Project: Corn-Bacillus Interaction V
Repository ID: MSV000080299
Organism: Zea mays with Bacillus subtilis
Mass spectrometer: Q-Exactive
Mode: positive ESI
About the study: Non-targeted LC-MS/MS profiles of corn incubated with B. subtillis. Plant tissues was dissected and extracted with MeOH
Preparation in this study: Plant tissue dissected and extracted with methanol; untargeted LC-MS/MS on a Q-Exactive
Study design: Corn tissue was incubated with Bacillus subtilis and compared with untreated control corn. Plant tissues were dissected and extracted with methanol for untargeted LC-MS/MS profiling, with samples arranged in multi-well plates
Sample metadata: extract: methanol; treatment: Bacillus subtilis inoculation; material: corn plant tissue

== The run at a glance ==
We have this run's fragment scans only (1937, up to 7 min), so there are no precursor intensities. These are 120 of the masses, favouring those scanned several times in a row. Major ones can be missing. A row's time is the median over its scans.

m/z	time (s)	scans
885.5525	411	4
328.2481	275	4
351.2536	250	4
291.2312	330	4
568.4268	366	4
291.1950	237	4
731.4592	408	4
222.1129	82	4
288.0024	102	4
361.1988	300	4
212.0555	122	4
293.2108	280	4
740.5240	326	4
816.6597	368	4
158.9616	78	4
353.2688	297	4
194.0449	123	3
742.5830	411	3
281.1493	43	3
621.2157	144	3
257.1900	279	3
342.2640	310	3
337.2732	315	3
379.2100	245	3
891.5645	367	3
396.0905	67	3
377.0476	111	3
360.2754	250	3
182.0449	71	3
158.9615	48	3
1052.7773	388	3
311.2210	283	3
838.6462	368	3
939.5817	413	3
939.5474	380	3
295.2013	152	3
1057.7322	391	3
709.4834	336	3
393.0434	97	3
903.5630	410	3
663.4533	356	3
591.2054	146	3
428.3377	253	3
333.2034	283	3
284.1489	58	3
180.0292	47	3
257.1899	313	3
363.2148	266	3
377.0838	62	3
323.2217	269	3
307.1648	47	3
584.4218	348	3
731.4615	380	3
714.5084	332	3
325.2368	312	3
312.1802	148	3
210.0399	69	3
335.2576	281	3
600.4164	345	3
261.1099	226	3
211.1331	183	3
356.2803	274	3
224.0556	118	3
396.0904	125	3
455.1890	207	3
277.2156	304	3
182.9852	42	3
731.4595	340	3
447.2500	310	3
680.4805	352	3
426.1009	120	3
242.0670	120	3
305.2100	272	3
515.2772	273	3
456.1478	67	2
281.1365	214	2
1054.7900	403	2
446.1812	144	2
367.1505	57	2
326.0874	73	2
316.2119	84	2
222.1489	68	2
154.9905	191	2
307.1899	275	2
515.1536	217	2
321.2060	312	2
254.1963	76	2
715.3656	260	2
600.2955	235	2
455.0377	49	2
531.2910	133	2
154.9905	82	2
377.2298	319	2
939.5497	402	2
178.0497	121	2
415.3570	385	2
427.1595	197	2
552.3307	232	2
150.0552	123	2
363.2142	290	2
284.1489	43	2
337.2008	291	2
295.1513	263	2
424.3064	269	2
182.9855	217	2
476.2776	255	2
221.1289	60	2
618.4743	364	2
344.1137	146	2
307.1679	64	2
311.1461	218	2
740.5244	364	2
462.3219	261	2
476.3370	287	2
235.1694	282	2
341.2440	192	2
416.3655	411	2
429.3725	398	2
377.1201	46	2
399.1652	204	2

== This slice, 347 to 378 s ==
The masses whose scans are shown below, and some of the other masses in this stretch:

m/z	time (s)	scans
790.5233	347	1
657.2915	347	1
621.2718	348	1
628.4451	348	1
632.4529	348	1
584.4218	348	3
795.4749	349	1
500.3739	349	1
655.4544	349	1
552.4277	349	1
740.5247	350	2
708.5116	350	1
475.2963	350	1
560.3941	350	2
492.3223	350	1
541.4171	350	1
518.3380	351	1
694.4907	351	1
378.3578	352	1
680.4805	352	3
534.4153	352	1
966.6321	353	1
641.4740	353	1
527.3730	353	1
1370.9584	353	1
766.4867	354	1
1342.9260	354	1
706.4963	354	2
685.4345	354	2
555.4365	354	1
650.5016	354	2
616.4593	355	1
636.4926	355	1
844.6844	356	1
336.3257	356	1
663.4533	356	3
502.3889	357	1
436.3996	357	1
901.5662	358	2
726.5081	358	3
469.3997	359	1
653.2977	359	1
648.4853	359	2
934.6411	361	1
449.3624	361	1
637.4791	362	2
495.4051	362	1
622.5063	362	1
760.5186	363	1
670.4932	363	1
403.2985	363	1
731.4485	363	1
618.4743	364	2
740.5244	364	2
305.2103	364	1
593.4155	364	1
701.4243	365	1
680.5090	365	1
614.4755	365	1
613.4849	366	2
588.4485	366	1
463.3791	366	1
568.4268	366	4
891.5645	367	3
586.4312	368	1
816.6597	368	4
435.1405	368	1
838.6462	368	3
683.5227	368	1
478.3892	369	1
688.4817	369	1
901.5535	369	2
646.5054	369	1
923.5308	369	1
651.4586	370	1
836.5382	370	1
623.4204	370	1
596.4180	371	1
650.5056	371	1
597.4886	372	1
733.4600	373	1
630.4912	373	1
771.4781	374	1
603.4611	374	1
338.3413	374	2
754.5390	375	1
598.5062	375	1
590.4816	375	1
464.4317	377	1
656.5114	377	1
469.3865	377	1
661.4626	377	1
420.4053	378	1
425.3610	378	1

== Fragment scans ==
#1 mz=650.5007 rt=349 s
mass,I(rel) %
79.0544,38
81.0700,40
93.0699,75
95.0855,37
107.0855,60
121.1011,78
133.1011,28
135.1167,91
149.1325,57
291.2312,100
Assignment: Fragments with one fitting formula: 149.1325 C11H17+, 135.1167 C10H15+, 133.1011 C10H13+, 121.1011 C9H13+, 107.0855 C8H11+, 95.0855 C7H11+, 93.0699 C7H9+, 81.0700 C6H9+, 79.0544 C6H7+. Formula candidates: C38H68NO7+, score 0.40.

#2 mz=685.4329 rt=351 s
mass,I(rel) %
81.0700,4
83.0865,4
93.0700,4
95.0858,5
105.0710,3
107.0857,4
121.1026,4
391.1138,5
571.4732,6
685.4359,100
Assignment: Composition C42H63NaO4P+; not identified further. Another ion of the same compound would help confirm this.

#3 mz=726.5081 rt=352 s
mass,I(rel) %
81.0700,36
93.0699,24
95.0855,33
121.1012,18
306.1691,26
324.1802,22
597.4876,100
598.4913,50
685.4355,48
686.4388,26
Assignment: Tentative composition C40H73NO8P+.
Peak formulas, by exact mass:
  81.0700: C6H9+
  93.0699: C7H9+
  95.0855: C7H11+
  121.1012: C9H13+
  306.1691: C17H24NO4+
  324.1802: C17H26NO5+

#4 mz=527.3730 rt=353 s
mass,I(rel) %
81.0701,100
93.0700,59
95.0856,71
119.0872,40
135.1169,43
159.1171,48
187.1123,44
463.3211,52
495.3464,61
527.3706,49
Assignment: Composition C33H51O5+; not identified further.
Peak formulas, by exact mass:
  81.0701: C6H9+
  93.0700: C7H9+
  95.0856: C7H11+
  135.1169: C10H15+
  159.1171: C12H15+
  187.1123: C13H15O+
  463.3211: C31H43O3+
  495.3464: C32H47O4+ (CH4O lost)
  527.3706: C33H51O5+ precursor

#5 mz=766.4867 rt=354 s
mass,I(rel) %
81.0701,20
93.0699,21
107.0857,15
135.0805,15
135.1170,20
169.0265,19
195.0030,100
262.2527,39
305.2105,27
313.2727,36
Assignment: Fragments with one fitting formula: 135.1170 C10H15+, 107.0857 C8H11+, 93.0699 C7H9+, 81.0701 C6H9+.

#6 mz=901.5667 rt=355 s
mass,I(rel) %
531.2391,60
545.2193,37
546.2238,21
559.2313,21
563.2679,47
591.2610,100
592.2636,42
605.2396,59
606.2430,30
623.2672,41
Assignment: Not annotated.

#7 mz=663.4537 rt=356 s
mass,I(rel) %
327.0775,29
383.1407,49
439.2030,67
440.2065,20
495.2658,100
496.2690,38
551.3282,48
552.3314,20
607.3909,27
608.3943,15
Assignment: Putatively Tris(2,4-di-tert-butylphenyl)phosphate (C42H63O4P, [M+H]+): CC(C)(C)c1ccc(OP(=O)(Oc2ccc(C(C)(C)C)cc2C(C)(C)C)Oc2ccc(C(C)(C)C)cc2C(C)(C)C)c(C(C)(C)C)c1. Belongs to Organic phosphoric acids and derivatives.
Peak formulas, by exact mass:
  327.0775: C18H16O4P+
  383.1407: C22H24O4P+
  439.2030: C26H32O4P+
  495.2658: C30H40O4P+ (C12H24 lost)
  551.3282: C34H48O4P+ (C8H16 lost)
  607.3909: C38H56O4P+ (C4H8 lost)
  608.3943: C38H57O4P+•

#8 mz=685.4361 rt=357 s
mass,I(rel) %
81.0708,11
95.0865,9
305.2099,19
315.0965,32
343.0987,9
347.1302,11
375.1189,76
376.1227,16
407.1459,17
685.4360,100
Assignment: Elutes with scan 7, and together they fit one molecule, C42H63O4P, as [M+H]+ there and [M+Na]+ here. So this ion is probably C42H63NaO4P+.

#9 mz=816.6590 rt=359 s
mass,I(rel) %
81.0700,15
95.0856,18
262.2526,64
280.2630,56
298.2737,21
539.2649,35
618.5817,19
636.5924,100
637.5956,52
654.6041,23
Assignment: Ion C46H90NO10+, likely [M+H]+ of C46H89NO10; structure open.
Peak formulas, by exact mass:
  81.0700: C6H9+
  95.0856: C7H11+
  262.2526: C18H32N+
  280.2630: C18H34NO+
  298.2737: C18H36NO2+
  618.5817: C40H76NO3+ (C6H14O7 lost)
  636.5924: C40H78NO4+ (C6H12O6 lost)
  637.5956: C44H77O2+
  654.6041: C40H80NO5+ (C6H10O5 lost)

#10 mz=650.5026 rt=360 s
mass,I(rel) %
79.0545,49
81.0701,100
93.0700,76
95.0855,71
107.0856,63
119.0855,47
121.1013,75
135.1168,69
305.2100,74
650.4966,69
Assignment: Fragments with one fitting formula: 135.1168 C10H15+, 121.1013 C9H13+, 119.0855 C9H11+, 107.0856 C8H11+, 95.0855 C7H11+, 93.0700 C7H9+, 81.0701 C6H9+, 79.0545 C6H7+.

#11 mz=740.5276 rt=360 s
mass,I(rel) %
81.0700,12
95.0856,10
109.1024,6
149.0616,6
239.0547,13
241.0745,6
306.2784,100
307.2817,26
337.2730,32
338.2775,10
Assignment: Ion C41H75NO8P+, likely [M+H]+ of C41H74NO8P; structure open. Class: Glycerophospholipids.
Peak formulas, by exact mass:
  81.0700: C6H9+
  95.0856: C7H11+
  109.1024: C8H13+
  306.2784: C20H36NO+
  337.2730: C21H37O3+

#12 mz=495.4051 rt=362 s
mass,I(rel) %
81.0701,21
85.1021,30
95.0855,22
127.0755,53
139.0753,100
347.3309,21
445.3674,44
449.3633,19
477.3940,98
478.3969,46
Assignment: Composition C30H55O5+; not identified further.
Peak formulas, by exact mass:
  81.0701: C6H9+
  85.1021: C6H13+
  95.0855: C7H11+
  127.0755: C7H11O2+
  139.0753: C8H11O2+
  347.3309: C24H43O+ (C6H12O4 lost)
  445.3674: C29H49O3+
  449.3633: C28H49O4+ (C2H6O lost)
  477.3940: C30H53O4+ (H2O lost)

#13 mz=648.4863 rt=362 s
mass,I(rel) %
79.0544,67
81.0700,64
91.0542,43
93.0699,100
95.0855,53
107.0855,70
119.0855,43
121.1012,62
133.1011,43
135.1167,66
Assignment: Fragments with one fitting formula: 135.1167 C10H15+, 133.1011 C10H13+, 121.1012 C9H13+, 119.0855 C9H11+, 107.0855 C8H11+, 95.0855 C7H11+, 93.0699 C7H9+, 91.0542 C7H7+, 81.0700 C6H9+, 79.0544 C6H7+. Often a marker: 91.0542 (benzyl or tropylium); isomers are possible. Formula candidates: C38H66NO7+, score 0.22; C35H70NO7S+, score 0.10.

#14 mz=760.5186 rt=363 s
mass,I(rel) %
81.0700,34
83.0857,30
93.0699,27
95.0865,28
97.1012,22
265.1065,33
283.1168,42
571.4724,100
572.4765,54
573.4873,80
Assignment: Fragments with one fitting formula: 97.1012 C7H13+, 95.0865 C7H11+, 93.0699 C7H9+, 83.0857 C6H11+, 81.0700 C6H9+.

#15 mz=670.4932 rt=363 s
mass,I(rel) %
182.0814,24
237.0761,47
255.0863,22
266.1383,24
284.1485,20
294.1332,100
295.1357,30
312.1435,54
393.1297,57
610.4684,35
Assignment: Unassigned.

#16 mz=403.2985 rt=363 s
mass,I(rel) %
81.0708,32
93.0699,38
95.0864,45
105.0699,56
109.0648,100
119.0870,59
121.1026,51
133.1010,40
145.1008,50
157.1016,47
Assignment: Fragments with one fitting formula: 157.1016 C12H13+, 145.1008 C11H13+, 133.1010 C10H13+, 105.0699 C8H9+, 95.0864 C7H11+, 93.0699 C7H9+, 81.0708 C6H9+.

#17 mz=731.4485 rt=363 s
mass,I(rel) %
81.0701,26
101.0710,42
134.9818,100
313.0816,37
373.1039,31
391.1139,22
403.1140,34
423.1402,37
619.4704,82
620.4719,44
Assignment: Tentative composition C38H68O11P+.
Peak formulas, by exact mass:
  81.0701: C6H9+
  313.0816: C14H18O6P+
  403.1140: C17H24O9P+
  423.1402: C17H28O10P+

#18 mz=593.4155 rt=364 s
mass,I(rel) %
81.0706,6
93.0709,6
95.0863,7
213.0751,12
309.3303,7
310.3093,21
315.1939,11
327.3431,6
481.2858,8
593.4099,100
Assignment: Fragments with one fitting formula: 95.0863 C7H11+, 93.0709 C7H9+, 81.0706 C6H9+.

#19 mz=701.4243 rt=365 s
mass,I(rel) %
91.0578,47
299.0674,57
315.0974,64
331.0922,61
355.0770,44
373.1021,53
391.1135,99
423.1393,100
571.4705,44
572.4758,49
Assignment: No confident match or formula.

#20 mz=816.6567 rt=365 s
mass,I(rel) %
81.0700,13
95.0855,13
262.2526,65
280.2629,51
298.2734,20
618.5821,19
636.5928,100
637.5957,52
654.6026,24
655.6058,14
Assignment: Ion C46H90NO10+, likely [M+H]+ of C46H89NO10; structure open.
Peak formulas, by exact mass:
  81.0700: C6H9+
  95.0855: C7H11+
  262.2526: C18H32N+
  280.2629: C18H34NO+
  298.2734: C18H36NO2+
  618.5821: C40H76NO3+ (C6H14O7 lost)
  636.5928: C40H78NO4+ (C6H12O6 lost)
  637.5957: C44H77O2+
  654.6026: C40H80NO5+ (C6H10O5 lost)
  655.6058: C44H79O3+

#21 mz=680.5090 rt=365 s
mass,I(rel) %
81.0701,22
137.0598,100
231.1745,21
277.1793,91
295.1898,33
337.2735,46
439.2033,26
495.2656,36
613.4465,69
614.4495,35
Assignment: Ion C39H70NO8+, likely [M+NH4]+ of C39H66O8; structure open.
Peak formulas, by exact mass:
  81.0701: C6H9+
  137.0598: C8H9O2+
  231.1745: C16H23O+
  277.1793: C17H25O3+
  295.1898: C17H27O4+
  337.2735: C21H37O3+
  613.4465: C38H61O6+
  614.4495: C38H62O6+•

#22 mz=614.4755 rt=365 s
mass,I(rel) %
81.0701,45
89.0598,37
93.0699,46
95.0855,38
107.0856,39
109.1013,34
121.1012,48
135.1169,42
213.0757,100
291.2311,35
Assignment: Tentative composition C36H65NNaO5+. Another ion of the same compound would help confirm this.
Peak formulas, by exact mass:
  81.0701: C6H9+
  93.0699: C7H9+
  95.0855: C7H11+
  107.0856: C8H11+
  109.1013: C8H13+
  121.1012: C9H13+
  135.1169: C10H15+
  213.0757: C10H13O5+

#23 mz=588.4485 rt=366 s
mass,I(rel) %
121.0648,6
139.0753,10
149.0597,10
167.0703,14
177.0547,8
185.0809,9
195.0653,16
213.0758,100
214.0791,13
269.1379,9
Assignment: Ion C32H62NO8+, likely [M+NH4]+ of C32H58O8; structure open. Class: Carboxylic acids and derivatives.
Candidates for C32H58O8 [M+NH4]+, with the chance of each:
  tris(2-ethylhexyl) 2-acetyloxypropane-1,2,3-tricarboxylate, CCCCC(CC)COC(=O)CC(CC(=O)OCC(CC)CCCC)(OC(C)=O)C(=O)OCC(CC)CCCC: 0.27
  not listed: 0.73
Peak formulas, by exact mass:
  121.0648: C8H9O+
  139.0753: C8H11O2+
  149.0597: C9H9O2+
  167.0703: C9H11O3+
  177.0547: C10H9O3+
  185.0809: C9H13O4+
  195.0653: C10H11O4+
  213.0758: C10H13O5+
  269.1379: C14H21O5+

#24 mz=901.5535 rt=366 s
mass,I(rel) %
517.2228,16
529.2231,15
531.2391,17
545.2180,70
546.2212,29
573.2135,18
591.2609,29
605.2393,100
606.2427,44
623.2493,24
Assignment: Ion C55H73N4O7+, likely [M+H]+ of C55H72N4O7; structure open. Class: Tetrapyrroles and derivatives.
Peak formulas, by exact mass:
  545.2180: C33H29N4O4+
  573.2135: C34H29N4O5+
  591.2609: C35H35N4O5+
  605.2393: C35H33N4O6+
  623.2493: C35H35N4O7+

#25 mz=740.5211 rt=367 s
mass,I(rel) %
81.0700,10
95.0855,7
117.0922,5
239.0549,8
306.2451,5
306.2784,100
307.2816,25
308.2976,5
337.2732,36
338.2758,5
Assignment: Ion C41H75NO8P+, likely [M+H]+ of C41H74NO8P; structure open. Class: Glycerophospholipids. A better scan would help confirm this.
Peak formulas, by exact mass:
  81.0700: C6H9+
  95.0855: C7H11+
  117.0922: C6H13O2+
  306.2451: C19H32NO2+
  306.2784: C20H36NO+
  337.2732: C21H37O3+

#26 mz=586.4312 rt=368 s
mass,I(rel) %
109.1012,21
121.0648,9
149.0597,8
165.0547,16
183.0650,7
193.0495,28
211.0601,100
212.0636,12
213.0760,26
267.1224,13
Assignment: Ion C32H60NO8+, likely [M+NH4]+ of C32H56O8; structure open.
Peak formulas, by exact mass:
  109.1012: C8H13+
  121.0648: C8H9O+
  149.0597: C9H9O2+
  165.0547: C9H9O3+
  183.0650: C9H11O4+
  193.0495: C10H9O4+
  211.0601: C10H11O5+
  213.0760: C10H13O5+
  267.1224: C14H19O5+

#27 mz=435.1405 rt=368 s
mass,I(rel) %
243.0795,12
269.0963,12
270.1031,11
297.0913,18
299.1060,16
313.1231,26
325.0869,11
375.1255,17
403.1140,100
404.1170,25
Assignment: Mass differences fit CH4O to 403.1140. Formula candidates: C23H24NaO7+, score 0.60. The first would be C23H24O7 as [M+Na]+. Assuming C23H24NaO7+: fragments: 403.1140 C22H20NaO6+, 375.1255 C23H19O5+, 325.0869 C22H13O3+, 313.1231 C22H17O2+, 297.0913 C21H13O2+, 269.0963 C20H13O+.

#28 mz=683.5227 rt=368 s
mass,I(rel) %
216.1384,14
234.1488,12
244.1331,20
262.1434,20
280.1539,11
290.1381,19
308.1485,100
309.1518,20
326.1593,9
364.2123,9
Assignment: Tentative composition C38H71N2O8+.
Peak formulas, by exact mass:
  216.1384: C14H18NO+
  234.1488: C14H20NO2+
  244.1331: C15H18NO2+
  262.1434: C15H20NO3+
  280.1539: C15H22NO4+
  290.1381: C16H20NO4+
  308.1485: C16H22NO5+
  326.1593: C16H24NO6+
  364.2123: C20H30NO5+

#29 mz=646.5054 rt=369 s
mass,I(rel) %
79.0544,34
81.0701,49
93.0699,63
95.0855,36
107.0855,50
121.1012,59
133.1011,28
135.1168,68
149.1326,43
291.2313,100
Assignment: Fragments with one fitting formula: 149.1326 C11H17+, 135.1168 C10H15+, 133.1011 C10H13+, 121.1012 C9H13+, 107.0855 C8H11+, 95.0855 C7H11+, 93.0699 C7H9+, 81.0701 C6H9+, 79.0544 C6H7+. Formula candidates: C39H68NO6+, score 0.45.

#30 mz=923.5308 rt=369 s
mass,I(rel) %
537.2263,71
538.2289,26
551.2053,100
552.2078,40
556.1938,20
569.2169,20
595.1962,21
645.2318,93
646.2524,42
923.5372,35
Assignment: Elutes with scan 24, and together they fit one molecule, C55H72N4O7, as [M+H]+ there and [M+Na]+ here. That would make the ion C55H72N4NaO7+.
Peak formulas, by exact mass:
  595.1962: C34H28N4NaO5+
  923.5372: C55H72N4NaO7+ precursor

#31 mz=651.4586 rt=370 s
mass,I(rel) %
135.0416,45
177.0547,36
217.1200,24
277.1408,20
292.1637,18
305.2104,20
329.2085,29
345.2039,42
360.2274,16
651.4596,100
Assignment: No confident match or formula.

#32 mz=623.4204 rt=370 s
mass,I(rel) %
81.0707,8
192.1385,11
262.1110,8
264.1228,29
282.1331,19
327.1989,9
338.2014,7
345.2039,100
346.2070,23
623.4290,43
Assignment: Fragments with one fitting formula: 81.0707 C6H9+.

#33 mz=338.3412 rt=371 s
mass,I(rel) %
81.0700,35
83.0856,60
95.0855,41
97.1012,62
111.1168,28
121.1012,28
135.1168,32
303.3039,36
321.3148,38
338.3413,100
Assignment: Ion C22H44NO+, likely [M+H]+ of C22H43NO; structure open. Class: Fatty Acyls.
Peak formulas, by exact mass:
  81.0700: C6H9+
  83.0856: C6H11+
  95.0855: C7H11+
  97.1012: C7H13+
  111.1168: C8H15+
  121.1012: C9H13+
  135.1168: C10H15+
  303.3039: C22H39+ (H2O + NH3 lost)
  321.3148: C22H41O+ (NH3 lost)
  338.3413: C22H44NO+ precursor

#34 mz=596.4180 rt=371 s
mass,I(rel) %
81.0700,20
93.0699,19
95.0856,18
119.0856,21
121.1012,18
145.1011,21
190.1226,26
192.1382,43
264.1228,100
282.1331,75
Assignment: Fragments with one fitting formula: 145.1011 C11H13+, 121.1012 C9H13+, 119.0856 C9H11+, 95.0856 C7H11+, 93.0699 C7H9+, 81.0700 C6H9+. Formula candidates: C33H58NO8+, score 0.27.

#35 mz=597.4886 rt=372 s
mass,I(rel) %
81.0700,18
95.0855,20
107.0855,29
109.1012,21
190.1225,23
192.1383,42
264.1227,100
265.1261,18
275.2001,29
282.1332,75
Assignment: Composition C39H65O4+; not identified further. A better scan would help confirm this. Much of the strong signal is not assigned to this ion.

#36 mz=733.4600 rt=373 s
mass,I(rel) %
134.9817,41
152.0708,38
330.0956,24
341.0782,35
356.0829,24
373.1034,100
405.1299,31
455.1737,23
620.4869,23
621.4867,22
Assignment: No confident match or formula.

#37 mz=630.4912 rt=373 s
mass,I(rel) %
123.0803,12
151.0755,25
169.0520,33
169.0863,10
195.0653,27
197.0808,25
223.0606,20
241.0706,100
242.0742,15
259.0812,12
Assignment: Tentative composition C35H68NO8+. A better scan would help confirm this.
Peak formulas, by exact mass:
  123.0803: C8H11O+
  151.0755: C9H11O2+
  169.0520: C11H7NO+•
  169.0863: C9H13O3+
  195.0653: C10H11O4+
  197.0808: C10H13O4+
  223.0606: C11H11O5+
  241.0706: C11H13O6+
  259.0812: C11H15O7+

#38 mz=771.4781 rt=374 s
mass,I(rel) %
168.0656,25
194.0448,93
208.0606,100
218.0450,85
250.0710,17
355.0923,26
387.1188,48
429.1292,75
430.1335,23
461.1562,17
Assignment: Unknown.

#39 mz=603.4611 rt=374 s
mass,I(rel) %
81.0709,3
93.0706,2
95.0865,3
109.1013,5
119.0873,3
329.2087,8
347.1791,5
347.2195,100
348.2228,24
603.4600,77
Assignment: Ion C35H64NaO6+, likely [M+Na]+ of C35H64O6; structure open. A better scan would help confirm this.
Peak formulas, by exact mass:
  109.1013: C8H13+
  347.2195: C19H32NaO4+
  603.4600: C35H64NaO6+ precursor

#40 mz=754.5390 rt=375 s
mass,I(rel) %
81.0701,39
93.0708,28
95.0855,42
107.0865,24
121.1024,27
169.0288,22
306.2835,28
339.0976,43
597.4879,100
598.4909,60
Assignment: Tentative composition C42H77NO8P+.
Peak formulas, by exact mass:
  81.0701: C6H9+
  93.0708: C7H9+
  95.0855: C7H11+
  107.0865: C8H11+
  121.1024: C9H13+
  339.0976: C16H20O6P+

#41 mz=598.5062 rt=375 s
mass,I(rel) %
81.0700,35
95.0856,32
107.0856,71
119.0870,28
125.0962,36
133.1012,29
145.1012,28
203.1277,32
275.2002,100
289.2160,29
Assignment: Appears at about the same time as scan 39, and the two masses fit one molecule, C35H64O6, as [M+Na]+ there and [M+NH4]+ here. The ion is then C35H68NO6+.
Peak formulas, by exact mass:
  81.0700: C6H9+
  95.0856: C7H11+
  107.0856: C8H11+
  125.0962: C8H13O+
  133.1012: C10H13+
  145.1012: C11H13+
  203.1277: C10H19O4+
  275.2002: C18H27O2+
  289.2160: C19H29O2+

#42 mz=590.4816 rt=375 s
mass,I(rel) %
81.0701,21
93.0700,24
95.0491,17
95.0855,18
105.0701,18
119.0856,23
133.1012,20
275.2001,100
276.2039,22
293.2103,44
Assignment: Tentative composition C36H64NO5+. A better scan would help confirm this.
Peak formulas, by exact mass:
  81.0701: C6H9+
  93.0700: C7H9+
  95.0491: C6H7O+
  95.0855: C7H11+
  105.0701: C8H9+
  119.0856: C9H11+
  133.1012: C10H13+
  275.2001: C18H27O2+
  293.2103: C18H29O3+

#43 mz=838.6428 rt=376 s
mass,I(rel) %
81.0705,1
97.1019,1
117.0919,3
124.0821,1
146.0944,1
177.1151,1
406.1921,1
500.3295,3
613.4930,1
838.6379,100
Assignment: This mass peaks at the same time as that of scan 9, and the two masses fit one molecule, C46H89NO10, as [M+H]+ there and [M+Na]+ here. A weak lead: HexCer 40:1;O4, C46H89NO10, [M+Na]+. Another ion of the same compound would help confirm this.
Peak formulas, by exact mass:
  81.0705: C6H9+
  97.1019: C7H13+
  117.0919: C6H13O2+
  146.0944: C8H13NNa+
  838.6379: C46H89NNaO10+ precursor

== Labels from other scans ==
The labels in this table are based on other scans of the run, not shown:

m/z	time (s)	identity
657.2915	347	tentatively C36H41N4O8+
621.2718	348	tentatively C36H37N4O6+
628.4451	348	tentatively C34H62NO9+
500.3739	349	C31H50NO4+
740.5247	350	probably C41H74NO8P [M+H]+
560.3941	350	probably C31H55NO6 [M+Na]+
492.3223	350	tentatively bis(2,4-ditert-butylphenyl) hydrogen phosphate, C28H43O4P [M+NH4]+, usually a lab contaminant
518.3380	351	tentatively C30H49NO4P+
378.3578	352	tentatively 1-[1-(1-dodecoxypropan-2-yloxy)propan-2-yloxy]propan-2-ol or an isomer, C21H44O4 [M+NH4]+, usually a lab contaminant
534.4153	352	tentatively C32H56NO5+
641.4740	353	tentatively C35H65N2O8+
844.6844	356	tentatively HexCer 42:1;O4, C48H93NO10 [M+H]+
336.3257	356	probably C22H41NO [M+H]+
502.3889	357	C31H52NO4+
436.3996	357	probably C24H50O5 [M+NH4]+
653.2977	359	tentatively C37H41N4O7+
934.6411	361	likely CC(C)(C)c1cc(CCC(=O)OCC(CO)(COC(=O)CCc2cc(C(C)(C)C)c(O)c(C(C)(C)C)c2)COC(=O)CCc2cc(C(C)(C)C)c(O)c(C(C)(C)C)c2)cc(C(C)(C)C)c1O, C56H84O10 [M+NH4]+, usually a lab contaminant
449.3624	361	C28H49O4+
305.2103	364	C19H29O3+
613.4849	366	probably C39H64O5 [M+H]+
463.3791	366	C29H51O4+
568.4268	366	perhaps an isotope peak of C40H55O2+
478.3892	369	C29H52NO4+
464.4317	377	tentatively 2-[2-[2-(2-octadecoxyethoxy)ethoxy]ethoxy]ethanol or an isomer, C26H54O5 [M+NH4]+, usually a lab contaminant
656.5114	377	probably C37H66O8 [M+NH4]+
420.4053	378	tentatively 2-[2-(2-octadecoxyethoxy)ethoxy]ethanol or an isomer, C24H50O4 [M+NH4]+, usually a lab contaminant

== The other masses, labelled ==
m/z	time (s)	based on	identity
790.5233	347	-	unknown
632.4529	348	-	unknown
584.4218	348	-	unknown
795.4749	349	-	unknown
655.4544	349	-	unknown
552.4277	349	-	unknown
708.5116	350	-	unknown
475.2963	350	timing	probably [M+H]+ of the molecule that gives 492.3223 (C28H43O4P), usually a lab contaminant
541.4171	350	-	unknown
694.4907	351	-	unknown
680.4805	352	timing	probably [M+NH4]+ of the molecule that gives 663.4533 (putatively Tris(2,4-di-tert-butylphenyl)phosphate), usually a lab contaminant
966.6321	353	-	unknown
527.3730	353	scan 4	C33H51O5+
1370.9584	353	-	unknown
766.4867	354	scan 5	unknown
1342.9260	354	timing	probably [2M+NH4]+ of the molecule that gives 663.4533 (putatively Tris(2,4-di-tert-butylphenyl)phosphate), usually a lab contaminant
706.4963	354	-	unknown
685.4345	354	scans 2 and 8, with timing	probably [M+Na]+ of the molecule that gives 663.4533 (putatively Tris(2,4-di-tert-butylphenyl)phosphate), usually a lab contaminant
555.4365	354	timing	probably [M+NH4]+ of the molecule that gives 560.3941 (C31H55NO6)
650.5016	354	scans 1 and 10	unknown
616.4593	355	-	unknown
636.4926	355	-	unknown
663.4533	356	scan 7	putatively Tris(2,4-di-tert-butylphenyl)phosphate, C42H63O4P [M+H]+, usually a lab contaminant
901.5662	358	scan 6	unknown
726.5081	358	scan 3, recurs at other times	tentatively C40H73NO8P+ (perhaps background, or a peak's tail)
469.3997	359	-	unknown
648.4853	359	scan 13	unknown
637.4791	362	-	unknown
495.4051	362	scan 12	C30H55O5+
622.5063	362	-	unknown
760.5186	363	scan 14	unknown
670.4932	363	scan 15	unknown
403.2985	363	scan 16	unknown
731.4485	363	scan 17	tentatively C38H68O11P+
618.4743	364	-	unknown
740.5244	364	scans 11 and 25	probably C41H74NO8P [M+H]+
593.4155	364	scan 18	unknown
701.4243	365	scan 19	unknown
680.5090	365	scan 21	probably C39H66O8 [M+NH4]+
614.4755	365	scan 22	tentatively C36H65NNaO5+
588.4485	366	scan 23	probably C32H58O8 [M+NH4]+
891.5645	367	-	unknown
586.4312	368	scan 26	probably C32H56O8 [M+NH4]+
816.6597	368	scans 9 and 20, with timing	probably [M+H]+ of the molecule that gives 838.6462 (tentatively HexCer 40:1;O4)
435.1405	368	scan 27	unknown
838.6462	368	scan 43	tentatively HexCer 40:1;O4, C46H89NO10 [M+Na]+
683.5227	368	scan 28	tentatively C38H71N2O8+
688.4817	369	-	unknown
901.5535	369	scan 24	probably C55H72N4O7 [M+H]+
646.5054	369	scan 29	unknown
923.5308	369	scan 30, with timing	probably [M+Na]+ of the molecule that gives 901.5535 (C55H72N4O7)
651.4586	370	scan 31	unknown
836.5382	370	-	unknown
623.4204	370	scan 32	unknown
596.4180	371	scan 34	unknown
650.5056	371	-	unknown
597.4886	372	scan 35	probably C39H65O4+ (the spectrum may be mixed)
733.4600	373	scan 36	unknown
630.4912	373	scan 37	tentatively C35H68NO8+
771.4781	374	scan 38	unknown
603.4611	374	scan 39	probably C35H64O6 [M+Na]+
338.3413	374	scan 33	probably C22H43NO [M+H]+
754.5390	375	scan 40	tentatively C42H77NO8P+
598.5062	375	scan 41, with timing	probably [M+NH4]+ of the molecule that gives 603.4611 (C35H64O6)
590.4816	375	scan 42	tentatively C36H64NO5+
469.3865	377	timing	probably [M+Na]+ of the molecule that gives 464.4317 (C26H54O5), usually a lab contaminant
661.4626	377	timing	probably [M+Na]+ of the molecule that gives 656.5114 (C37H66O8)
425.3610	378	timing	probably [M+Na]+ of the molecule that gives 420.4053 (tentatively 2-[2-(2-octadecoxyethoxy)ethoxy]ethanol or an isomer), usually a lab contaminant

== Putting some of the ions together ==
- At 350 s, 2 masses probably come from one molecule, C31H55NO6: 560.3941 [M+Na]+ and 555.4365 [M+NH4]+.
- At 350 s, 2 masses probably come from one molecule, tentatively bis(2,4-ditert-butylphenyl) hydrogen phosphate (C28H43O4P), usually a lab contaminant: 492.3223 [M+NH4]+ and 475.2963 [M+H]+.
- At 356 s, 4 masses probably come from one molecule, putatively Tris(2,4-di-tert-butylphenyl)phosphate (C42H63O4P), usually a lab contaminant: 663.4533 [M+H]+, 685.4345 [M+Na]+, 680.4805 [M+NH4]+ and 1342.9260 [2M+NH4]+.
- At 368 s, 2 masses probably come from one molecule, tentatively HexCer 40:1;O4 (C46H89NO10): 838.6462 [M+Na]+ and 816.6597 [M+H]+.
- At 369 s, 2 masses probably come from one molecule, C55H72N4O7: 901.5535 [M+H]+ and 923.5308 [M+Na]+.
- At 374 s, 2 masses probably come from one molecule, C35H64O6: 603.4611 [M+Na]+ and 598.5062 [M+NH4]+.
- At 377 s, 2 masses probably come from one molecule, tentatively 2-[2-[2-(2-octadecoxyethoxy)ethoxy]ethoxy]ethanol or an isomer (C26H54O5), usually a lab contaminant: 464.4317 [M+NH4]+ and 469.3865 [M+Na]+.
- At 377 s, 2 masses probably come from one molecule, C37H66O8: 656.5114 [M+NH4]+ and 661.4626 [M+Na]+.
- At 378 s, 2 masses probably come from one molecule, tentatively 2-[2-(2-octadecoxyethoxy)ethoxy]ethanol or an isomer (C24H50O4), usually a lab contaminant: 420.4053 [M+NH4]+ and 425.3610 [M+Na]+.